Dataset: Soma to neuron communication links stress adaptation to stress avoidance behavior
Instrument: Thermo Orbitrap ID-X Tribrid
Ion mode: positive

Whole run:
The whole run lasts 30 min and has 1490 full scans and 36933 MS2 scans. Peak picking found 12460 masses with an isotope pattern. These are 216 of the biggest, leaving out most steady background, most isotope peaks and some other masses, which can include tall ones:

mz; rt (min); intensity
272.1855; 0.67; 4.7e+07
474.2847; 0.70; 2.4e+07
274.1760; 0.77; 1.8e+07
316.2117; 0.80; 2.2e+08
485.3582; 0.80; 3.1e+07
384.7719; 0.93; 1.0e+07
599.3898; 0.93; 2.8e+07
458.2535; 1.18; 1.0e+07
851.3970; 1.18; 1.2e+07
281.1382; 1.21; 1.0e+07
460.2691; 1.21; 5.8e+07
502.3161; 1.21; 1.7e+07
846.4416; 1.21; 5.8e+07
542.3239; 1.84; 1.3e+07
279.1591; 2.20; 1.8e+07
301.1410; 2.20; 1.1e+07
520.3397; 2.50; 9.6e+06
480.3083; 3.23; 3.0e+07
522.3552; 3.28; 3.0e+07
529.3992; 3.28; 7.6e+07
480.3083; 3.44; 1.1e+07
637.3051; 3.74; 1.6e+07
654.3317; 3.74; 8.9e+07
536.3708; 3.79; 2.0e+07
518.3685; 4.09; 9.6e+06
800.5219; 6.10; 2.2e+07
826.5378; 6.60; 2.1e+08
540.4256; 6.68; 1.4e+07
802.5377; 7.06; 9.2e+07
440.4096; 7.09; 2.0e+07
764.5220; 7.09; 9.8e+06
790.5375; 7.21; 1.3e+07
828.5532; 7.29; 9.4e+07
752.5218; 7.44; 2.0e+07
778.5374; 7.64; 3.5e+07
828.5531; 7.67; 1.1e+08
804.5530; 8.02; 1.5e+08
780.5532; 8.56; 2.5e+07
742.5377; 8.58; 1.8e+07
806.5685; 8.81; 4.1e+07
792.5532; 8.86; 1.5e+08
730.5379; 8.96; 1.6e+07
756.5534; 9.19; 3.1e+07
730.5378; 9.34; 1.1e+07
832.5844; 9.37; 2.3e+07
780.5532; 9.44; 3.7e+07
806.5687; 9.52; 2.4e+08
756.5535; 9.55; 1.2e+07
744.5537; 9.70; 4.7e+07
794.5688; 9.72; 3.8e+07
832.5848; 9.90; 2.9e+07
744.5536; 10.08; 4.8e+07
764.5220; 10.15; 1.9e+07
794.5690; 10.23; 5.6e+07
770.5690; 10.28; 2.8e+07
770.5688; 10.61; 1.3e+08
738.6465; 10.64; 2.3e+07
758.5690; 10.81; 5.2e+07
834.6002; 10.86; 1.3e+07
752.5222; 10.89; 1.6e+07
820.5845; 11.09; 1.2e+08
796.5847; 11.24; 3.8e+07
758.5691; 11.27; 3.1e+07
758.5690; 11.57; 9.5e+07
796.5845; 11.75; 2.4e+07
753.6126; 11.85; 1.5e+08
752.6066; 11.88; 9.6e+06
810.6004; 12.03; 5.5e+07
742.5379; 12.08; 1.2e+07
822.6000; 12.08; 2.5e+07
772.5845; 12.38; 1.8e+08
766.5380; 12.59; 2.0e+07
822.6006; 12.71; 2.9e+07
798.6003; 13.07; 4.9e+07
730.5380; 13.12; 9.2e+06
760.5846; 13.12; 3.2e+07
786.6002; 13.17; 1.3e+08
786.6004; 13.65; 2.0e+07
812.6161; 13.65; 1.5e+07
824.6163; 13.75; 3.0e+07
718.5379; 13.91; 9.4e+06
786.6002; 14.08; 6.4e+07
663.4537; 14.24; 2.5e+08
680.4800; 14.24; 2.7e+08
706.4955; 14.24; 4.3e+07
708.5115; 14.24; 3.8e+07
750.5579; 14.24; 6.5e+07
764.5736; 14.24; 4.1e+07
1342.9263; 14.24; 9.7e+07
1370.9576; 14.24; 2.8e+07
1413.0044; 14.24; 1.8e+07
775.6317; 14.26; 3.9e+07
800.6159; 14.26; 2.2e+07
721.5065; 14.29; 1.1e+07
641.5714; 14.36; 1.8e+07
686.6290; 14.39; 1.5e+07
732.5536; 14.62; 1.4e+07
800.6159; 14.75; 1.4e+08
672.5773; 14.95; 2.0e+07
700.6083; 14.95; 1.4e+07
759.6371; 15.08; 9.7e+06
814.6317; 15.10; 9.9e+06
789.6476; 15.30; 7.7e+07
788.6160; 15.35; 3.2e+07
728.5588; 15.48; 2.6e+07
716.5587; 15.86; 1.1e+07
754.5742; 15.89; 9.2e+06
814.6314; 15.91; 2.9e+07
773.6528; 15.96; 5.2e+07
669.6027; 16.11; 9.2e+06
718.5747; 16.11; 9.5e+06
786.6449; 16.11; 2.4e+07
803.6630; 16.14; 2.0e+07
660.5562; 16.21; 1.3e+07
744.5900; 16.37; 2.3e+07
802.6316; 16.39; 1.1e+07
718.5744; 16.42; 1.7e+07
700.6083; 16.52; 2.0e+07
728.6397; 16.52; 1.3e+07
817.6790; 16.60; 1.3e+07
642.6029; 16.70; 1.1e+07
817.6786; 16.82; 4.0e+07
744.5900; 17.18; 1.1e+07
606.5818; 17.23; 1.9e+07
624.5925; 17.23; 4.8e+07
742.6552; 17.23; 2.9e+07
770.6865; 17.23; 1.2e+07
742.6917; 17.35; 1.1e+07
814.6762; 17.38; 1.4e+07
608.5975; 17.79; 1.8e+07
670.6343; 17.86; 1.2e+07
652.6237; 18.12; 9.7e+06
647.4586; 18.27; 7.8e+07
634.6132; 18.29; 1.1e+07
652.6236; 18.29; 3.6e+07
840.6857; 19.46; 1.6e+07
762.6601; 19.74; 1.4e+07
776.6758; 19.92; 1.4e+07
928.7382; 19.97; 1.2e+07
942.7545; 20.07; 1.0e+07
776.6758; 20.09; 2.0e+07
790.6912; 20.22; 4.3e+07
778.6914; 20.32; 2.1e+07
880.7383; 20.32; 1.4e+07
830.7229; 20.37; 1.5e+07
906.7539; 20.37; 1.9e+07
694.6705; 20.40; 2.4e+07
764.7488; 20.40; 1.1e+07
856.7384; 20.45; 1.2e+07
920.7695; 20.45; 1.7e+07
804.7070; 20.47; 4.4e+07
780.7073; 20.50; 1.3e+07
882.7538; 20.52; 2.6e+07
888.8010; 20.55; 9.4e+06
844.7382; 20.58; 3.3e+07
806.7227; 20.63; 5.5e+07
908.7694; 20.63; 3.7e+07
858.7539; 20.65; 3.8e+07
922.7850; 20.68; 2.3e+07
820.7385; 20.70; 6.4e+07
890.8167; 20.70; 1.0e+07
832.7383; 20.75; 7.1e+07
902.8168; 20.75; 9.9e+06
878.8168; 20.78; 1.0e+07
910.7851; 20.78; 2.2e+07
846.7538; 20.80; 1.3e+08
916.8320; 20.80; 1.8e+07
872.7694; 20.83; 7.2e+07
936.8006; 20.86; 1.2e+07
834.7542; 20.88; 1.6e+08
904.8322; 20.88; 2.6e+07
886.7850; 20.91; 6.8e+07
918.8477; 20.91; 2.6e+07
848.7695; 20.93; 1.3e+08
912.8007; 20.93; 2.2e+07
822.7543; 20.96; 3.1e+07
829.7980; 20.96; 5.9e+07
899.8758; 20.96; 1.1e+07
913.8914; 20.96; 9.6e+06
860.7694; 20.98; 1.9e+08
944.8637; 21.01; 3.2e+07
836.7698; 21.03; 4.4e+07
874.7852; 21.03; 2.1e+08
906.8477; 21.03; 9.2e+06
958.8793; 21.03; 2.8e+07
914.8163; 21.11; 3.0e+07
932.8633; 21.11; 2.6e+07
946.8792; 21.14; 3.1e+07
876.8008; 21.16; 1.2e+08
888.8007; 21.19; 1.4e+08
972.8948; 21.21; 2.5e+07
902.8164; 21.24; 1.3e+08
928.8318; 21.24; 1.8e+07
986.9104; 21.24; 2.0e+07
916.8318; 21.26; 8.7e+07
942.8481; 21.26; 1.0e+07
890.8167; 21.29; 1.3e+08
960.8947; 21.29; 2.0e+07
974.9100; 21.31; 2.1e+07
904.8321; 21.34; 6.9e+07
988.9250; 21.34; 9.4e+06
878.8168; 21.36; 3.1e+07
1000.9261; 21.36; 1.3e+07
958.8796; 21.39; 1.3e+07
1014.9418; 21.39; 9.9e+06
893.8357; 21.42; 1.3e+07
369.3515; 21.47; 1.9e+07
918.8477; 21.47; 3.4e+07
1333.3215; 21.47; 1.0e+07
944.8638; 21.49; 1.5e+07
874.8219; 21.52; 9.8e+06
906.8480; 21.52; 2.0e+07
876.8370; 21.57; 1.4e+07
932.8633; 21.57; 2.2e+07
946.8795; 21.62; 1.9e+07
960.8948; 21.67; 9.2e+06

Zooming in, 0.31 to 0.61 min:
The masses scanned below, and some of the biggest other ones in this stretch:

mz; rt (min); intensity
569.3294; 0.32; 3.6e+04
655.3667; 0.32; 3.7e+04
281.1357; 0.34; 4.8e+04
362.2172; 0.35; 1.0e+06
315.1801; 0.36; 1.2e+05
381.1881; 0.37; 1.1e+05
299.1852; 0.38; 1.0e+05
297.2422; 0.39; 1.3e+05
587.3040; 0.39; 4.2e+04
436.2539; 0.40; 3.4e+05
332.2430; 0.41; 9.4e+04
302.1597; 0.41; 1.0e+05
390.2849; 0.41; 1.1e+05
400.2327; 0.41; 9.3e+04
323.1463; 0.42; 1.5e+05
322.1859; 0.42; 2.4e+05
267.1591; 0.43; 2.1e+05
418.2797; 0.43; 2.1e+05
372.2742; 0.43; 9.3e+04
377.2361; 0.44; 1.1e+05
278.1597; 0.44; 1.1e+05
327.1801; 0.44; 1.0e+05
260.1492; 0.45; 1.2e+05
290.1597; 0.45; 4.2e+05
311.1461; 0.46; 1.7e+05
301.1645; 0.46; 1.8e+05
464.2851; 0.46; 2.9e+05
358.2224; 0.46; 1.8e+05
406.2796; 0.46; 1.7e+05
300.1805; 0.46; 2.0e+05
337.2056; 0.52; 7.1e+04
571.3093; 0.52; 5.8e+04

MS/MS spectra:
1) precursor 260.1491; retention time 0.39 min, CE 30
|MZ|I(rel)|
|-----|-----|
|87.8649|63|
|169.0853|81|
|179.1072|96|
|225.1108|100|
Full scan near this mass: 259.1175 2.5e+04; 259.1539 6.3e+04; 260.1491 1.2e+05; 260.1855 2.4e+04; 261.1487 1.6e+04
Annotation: Ion formula C12H22NO5+; adduct and structure open.
Peak assignments:
  169.0853 C9H13O3+ loss of C3H9NO2
  179.1072 C11H15O2+

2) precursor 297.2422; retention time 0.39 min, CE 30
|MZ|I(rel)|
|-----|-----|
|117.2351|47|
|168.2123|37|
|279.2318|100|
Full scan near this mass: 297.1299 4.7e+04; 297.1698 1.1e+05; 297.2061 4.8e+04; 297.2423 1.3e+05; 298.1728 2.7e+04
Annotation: Ion formula C18H33O3+; adduct and structure open. A better scan would help confirm this. The spectrum may be mixed.
Peak assignments:
  279.2318 C18H31O2+ loss of H2O

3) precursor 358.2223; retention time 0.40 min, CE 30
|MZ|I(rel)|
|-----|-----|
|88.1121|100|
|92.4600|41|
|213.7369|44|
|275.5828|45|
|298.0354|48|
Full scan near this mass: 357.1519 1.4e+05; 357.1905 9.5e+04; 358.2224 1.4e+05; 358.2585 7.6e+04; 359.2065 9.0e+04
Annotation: Ion formula probably C18H32NO6+. A better scan would help confirm this. Some main peaks are unassigned, so the spectrum may be mixed. The spectrum may be mixed.

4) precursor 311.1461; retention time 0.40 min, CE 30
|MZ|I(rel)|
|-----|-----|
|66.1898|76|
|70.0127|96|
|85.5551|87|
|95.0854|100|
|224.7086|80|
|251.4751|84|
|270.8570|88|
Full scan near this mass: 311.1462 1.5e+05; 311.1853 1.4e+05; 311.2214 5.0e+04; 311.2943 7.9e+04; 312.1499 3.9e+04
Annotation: Ion formula probably C14H24NaO6+. This ion alone may not settle the call. Some main peaks are unassigned, so the spectrum may be mixed. The spectrum may be mixed.

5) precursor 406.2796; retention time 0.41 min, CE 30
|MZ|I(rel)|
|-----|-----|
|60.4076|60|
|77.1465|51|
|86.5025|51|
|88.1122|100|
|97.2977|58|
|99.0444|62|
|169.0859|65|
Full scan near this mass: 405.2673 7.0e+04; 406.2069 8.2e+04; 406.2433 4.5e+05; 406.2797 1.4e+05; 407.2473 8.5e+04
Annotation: Ion formula probably C20H40NO7+. A better scan would help confirm this. The spectrum may be mixed.
Peak assignments:
  88.1122 C5H14N+
  99.0444 C5H7O2+
  169.0859 C9H13O3+

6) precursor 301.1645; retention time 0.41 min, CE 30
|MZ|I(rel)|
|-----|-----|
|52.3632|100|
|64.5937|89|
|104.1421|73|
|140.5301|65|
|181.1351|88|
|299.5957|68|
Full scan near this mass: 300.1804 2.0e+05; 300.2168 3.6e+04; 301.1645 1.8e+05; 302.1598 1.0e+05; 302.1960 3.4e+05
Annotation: Ion formula probably C15H25O6+. A better scan would help confirm this. Some main peaks are unassigned, so the spectrum may be mixed.

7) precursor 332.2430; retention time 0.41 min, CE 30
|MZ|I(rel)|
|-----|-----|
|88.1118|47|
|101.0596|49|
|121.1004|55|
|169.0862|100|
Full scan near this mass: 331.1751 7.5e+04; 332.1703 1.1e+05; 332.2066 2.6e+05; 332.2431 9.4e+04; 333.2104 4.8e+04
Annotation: Ion formula C17H34NO5+; adduct and structure open.
Peak assignments:
  88.1118 C5H14N+
  101.0596 C5H9O2+
  121.1004 C9H13+
  169.0862 C9H13O3+

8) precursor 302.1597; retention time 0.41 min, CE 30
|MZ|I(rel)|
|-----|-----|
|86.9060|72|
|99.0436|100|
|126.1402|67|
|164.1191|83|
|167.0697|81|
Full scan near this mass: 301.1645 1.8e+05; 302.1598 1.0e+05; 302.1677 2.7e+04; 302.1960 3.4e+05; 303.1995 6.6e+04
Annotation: Ion formula C14H24NO6+; adduct and structure open. A better scan would help confirm this. The spectrum may be mixed.
Peak assignments:
  99.0436 C5H7O2+
  164.1191 C11H16O+•
  167.0697 C9H11O3+

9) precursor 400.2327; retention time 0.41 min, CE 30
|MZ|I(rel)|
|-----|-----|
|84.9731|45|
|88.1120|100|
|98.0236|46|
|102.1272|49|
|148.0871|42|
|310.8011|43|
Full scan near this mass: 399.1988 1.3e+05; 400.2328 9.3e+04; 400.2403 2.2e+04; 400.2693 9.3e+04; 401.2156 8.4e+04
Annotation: Ion formula probably C20H34NO7+. The spectrum may be mixed.
Peak assignments:
  88.1120 C5H14N+
  98.0236 C4H4NO2+
  102.1272 C6H16N+
  148.0871 C10H12O+•
Chance of each structure for C20H33NO7 [M+H]+:
  0.11 candoxatrilat, COCCOCC(CC1(C(=O)NC2CCC(C(=O)O)CC2)CCCC1)C(=O)O
  0.89 not listed

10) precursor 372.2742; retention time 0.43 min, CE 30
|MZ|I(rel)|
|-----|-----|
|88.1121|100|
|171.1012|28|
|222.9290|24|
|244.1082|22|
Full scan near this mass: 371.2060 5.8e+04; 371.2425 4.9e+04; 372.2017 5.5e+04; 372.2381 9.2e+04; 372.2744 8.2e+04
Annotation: Ion formula probably C20H38NO5+. The spectrum may be mixed.
Peak assignments:
  88.1121 C5H14N+
  171.1012 C9H15O3+

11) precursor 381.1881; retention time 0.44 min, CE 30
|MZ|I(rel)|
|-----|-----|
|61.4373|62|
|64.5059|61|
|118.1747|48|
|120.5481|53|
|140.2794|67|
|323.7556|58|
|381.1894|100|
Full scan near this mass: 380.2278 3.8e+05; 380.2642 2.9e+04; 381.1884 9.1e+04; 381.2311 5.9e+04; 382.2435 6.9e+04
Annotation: Ion formula probably C18H30NaO7+. This ion alone may not settle the call. Some main peaks are unassigned, so the spectrum may be mixed. The spectrum may be mixed.

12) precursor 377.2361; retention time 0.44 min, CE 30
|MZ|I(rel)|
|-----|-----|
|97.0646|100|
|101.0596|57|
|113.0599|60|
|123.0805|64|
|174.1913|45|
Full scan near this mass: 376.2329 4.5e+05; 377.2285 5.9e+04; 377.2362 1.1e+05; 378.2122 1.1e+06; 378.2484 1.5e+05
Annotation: Ion formula probably C18H34NO7+. What was isolated is the M+1 isotope of that ion. The spectrum may be mixed.

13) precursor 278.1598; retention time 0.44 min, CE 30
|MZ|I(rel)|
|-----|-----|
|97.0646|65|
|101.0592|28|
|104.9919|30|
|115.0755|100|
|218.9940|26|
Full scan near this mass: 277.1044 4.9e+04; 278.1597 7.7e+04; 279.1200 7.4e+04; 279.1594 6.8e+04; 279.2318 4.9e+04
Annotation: Ion formula probably C12H24NO6+.
Peak assignments:
  97.0646 C6H9O+
  101.0592 C5H9O2+
  115.0755 C6H11O2+

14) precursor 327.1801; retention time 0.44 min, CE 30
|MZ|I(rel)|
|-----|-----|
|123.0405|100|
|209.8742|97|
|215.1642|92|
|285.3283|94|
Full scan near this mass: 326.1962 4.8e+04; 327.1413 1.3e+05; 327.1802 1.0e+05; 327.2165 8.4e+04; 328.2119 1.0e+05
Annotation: Ion formula probably C17H27O6+. This ion alone may not settle the call. Some main peaks are unassigned, so the spectrum may be mixed. The spectrum may be mixed.

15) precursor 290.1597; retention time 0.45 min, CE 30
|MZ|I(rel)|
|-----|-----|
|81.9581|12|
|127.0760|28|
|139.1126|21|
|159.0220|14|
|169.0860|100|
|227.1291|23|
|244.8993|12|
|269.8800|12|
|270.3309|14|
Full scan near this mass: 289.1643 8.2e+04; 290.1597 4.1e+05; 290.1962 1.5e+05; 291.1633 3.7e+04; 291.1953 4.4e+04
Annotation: Ion C13H24NO6+, likely [M+NH4]+ of C13H20O6; structure open. A better scan would help confirm this.
Peak assignments:
  127.0760 C7H11O2+
  169.0860 C9H13O3+

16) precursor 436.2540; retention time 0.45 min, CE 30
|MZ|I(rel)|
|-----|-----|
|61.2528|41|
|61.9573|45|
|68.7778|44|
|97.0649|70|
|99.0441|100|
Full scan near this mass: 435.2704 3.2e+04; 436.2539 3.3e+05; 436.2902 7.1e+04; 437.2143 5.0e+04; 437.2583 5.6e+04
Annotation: Ion C20H38NO9+, likely [M+NH4]+ of C20H34O9; structure open. A better scan would help confirm this.
Peak assignments:
  97.0649 C6H9O+
  99.0441 C5H7O2+

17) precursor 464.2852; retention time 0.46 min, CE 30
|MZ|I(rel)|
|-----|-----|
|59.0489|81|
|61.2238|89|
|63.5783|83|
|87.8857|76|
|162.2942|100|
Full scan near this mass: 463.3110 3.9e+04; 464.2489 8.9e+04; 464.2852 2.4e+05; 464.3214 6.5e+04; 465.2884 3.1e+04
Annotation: Ion formula probably C22H42NO9+. A better scan would help confirm this. Some main peaks are unassigned, so the spectrum may be mixed.

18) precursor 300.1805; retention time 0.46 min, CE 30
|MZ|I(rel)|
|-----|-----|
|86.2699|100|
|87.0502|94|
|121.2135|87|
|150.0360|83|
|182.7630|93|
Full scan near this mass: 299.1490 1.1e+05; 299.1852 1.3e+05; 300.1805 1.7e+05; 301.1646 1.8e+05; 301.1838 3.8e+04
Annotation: Ion formula probably C15H26NO5+. A better scan would help confirm this. Some main peaks are unassigned, so the spectrum may be mixed.

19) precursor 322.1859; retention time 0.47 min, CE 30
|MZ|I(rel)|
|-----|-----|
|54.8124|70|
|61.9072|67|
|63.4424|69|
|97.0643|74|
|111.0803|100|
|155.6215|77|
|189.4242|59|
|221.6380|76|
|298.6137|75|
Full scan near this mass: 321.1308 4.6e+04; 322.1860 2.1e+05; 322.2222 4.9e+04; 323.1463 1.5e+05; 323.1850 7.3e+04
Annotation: Ion formula C14H28NO7+; adduct and structure open. A better scan would help confirm this. Some main peaks are unassigned, so the spectrum may be mixed.

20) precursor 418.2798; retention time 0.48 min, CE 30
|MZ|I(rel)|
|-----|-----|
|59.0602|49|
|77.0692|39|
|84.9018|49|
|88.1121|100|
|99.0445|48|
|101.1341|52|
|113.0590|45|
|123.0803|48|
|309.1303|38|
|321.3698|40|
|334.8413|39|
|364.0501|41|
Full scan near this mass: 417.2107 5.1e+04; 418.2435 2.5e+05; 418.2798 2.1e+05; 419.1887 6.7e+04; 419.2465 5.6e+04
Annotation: Ion formula probably C21H40NO7+. A better scan would help confirm this. Some main peaks are unassigned, so the spectrum may be mixed. The spectrum may be mixed.

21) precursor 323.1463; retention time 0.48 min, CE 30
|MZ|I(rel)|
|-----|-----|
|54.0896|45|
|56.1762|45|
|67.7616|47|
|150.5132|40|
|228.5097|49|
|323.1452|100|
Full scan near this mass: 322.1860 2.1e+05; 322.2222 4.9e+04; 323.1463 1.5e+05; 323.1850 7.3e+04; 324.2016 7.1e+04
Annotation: Ion formula C15H24NaO6+; adduct and structure open. This ion alone may not settle the call. Some main peaks are unassigned, so the spectrum may be mixed. The spectrum may be mixed.

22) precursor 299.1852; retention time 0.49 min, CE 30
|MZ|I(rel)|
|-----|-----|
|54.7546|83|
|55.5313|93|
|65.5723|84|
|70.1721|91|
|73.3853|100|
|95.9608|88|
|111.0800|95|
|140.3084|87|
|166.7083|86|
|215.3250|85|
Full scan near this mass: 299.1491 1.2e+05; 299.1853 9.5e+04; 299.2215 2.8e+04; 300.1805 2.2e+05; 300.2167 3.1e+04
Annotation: Ion formula probably C16H27O5+. This ion alone may not settle the call. Some main peaks are unassigned, so the spectrum may be mixed. The spectrum may be mixed.

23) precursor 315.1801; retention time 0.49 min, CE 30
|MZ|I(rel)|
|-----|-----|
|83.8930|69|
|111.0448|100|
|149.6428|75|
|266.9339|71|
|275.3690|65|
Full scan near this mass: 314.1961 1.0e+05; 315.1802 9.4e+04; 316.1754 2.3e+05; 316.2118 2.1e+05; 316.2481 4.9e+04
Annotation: Ion formula probably C16H27O6+. This ion alone may not settle the call. Some main peaks are unassigned, so the spectrum may be mixed.

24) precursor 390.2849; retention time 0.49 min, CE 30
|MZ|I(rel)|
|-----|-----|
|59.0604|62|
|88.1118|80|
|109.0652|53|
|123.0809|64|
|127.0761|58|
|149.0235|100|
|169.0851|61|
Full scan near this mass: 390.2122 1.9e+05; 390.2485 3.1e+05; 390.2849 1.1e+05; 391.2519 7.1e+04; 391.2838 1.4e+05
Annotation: Ion formula probably C20H40NO6+. A better scan would help confirm this. The spectrum may be mixed.
Peak assignments:
  88.1118 C5H14N+
  109.0652 C7H9O+
  123.0809 C8H11O+
  149.0235 C8H5O3+
  169.0851 C9H13O3+

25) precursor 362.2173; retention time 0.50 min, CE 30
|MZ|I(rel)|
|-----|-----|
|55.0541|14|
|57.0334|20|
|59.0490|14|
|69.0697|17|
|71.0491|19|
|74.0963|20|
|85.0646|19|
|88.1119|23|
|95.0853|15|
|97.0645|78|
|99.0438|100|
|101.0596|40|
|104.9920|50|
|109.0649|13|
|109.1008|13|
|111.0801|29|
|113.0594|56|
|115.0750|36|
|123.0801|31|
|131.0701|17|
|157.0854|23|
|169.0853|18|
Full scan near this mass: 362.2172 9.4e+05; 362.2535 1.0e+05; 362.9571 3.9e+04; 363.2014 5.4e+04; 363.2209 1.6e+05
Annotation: Ion formula probably C17H32NO7+.
Peak assignments:
  55.0541 C4H7+
  57.0334 C3H5O+
  59.0490 C3H7O+
  69.0697 C5H9+
  71.0491 C4H7O+
  85.0646 C5H9O+
  95.0853 C7H11+
  97.0645 C6H9O+
  99.0438 C5H7O2+
  101.0596 C5H9O2+
  109.0649 C7H9O+
  109.1008 C8H13+
  111.0801 C7H11O+
  113.0594 C6H9O2+
  115.0750 C6H11O2+
  123.0801 C8H11O+
  131.0701 C6H11O3+
  157.0854 C8H13O3+
  169.0853 C9H13O3+

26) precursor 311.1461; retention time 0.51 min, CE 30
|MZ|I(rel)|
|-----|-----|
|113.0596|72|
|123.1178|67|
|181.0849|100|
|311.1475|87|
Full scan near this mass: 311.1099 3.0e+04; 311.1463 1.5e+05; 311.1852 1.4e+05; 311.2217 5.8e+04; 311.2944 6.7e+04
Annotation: Ion formula C14H24NaO6+; adduct and structure open. This ion alone may not settle the call.
Peak assignments:
  113.0596 C6H9O2+
  181.0849 C10H13O3+
  311.1475 C14H24NaO6+ (precursor)

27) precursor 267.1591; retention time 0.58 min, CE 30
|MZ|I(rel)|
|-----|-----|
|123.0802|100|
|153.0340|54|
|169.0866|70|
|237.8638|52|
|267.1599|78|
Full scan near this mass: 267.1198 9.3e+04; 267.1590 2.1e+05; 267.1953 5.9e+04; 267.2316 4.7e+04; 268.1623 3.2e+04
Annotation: Ion formula C15H23O4+; adduct and structure open.
Peak assignments:
  123.0802 C8H11O+
  169.0866 C9H13O3+ loss of C6H10O
  267.1599 C15H23O4+ (precursor)

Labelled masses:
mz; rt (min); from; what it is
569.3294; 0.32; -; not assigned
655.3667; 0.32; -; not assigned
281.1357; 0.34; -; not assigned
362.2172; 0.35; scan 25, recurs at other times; tentatively C17H32NO7+ (perhaps background, or a peak's tail)
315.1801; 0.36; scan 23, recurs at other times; tentatively C16H27O6+ (the spectrum may be mixed) (perhaps background, or a peak's tail)
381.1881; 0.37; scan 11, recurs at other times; tentatively C18H30NaO7+ (the spectrum may be mixed) (perhaps background, or a peak's tail)
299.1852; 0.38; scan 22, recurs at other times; tentatively C16H27O5+ (the spectrum may be mixed) (perhaps background, or a peak's tail)
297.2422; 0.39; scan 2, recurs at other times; probably C18H33O3+ (the spectrum may be mixed) (perhaps background, or a peak's tail)
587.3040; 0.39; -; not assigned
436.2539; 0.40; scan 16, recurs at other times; probably C20H34O9 [M+NH4]+ (perhaps background, or a peak's tail)
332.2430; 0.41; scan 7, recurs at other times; C17H34NO5+ (perhaps background, or a peak's tail)
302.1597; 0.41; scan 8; probably C14H24NO6+ (the spectrum may be mixed)
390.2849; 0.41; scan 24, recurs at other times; tentatively C20H40NO6+ (the spectrum may be mixed) (perhaps background, or a peak's tail)
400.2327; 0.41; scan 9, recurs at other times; tentatively C20H34NO7+ (the spectrum may be mixed) (perhaps background, or a peak's tail)
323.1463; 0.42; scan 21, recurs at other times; probably C15H24NaO6+ (the spectrum may be mixed) (perhaps background, or a peak's tail)
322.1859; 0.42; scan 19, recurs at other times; probably C14H28NO7+ (the spectrum may be mixed) (perhaps background, or a peak's tail)
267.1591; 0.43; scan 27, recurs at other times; C15H23O4+ (perhaps background, or a peak's tail)
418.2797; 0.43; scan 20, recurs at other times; tentatively C21H40NO7+ (the spectrum may be mixed) (perhaps background, or a peak's tail)
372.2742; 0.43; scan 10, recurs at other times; tentatively C20H38NO5+ (the spectrum may be mixed) (perhaps background, or a peak's tail)
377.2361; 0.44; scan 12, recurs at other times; perhaps an isotope peak of C18H34NO7+ (perhaps background, or a peak's tail)
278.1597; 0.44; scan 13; tentatively C12H24NO6+
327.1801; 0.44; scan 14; tentatively C17H27O6+ (the spectrum may be mixed)
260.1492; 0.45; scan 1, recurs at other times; C12H22NO5+ (perhaps background, or a peak's tail)
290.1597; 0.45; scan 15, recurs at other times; probably C13H20O6 [M+NH4]+ (perhaps background, or a peak's tail)
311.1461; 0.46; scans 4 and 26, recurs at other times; tentatively C14H24NaO6+ (the spectrum may be mixed) (perhaps background, or a peak's tail)
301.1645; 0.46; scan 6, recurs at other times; tentatively C15H25O6+ (the spectrum may be mixed) (perhaps background, or a peak's tail)
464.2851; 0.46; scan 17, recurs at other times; tentatively C22H42NO9+ (the spectrum may be mixed) (perhaps background, or a peak's tail)
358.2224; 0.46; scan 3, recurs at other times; tentatively C18H32NO6+ (the spectrum may be mixed) (perhaps background, or a peak's tail)
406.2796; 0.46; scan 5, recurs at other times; tentatively C20H40NO7+ (the spectrum may be mixed) (perhaps background, or a peak's tail)
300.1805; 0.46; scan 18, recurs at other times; tentatively C15H26NO5+ (the spectrum may be mixed) (perhaps background, or a peak's tail)
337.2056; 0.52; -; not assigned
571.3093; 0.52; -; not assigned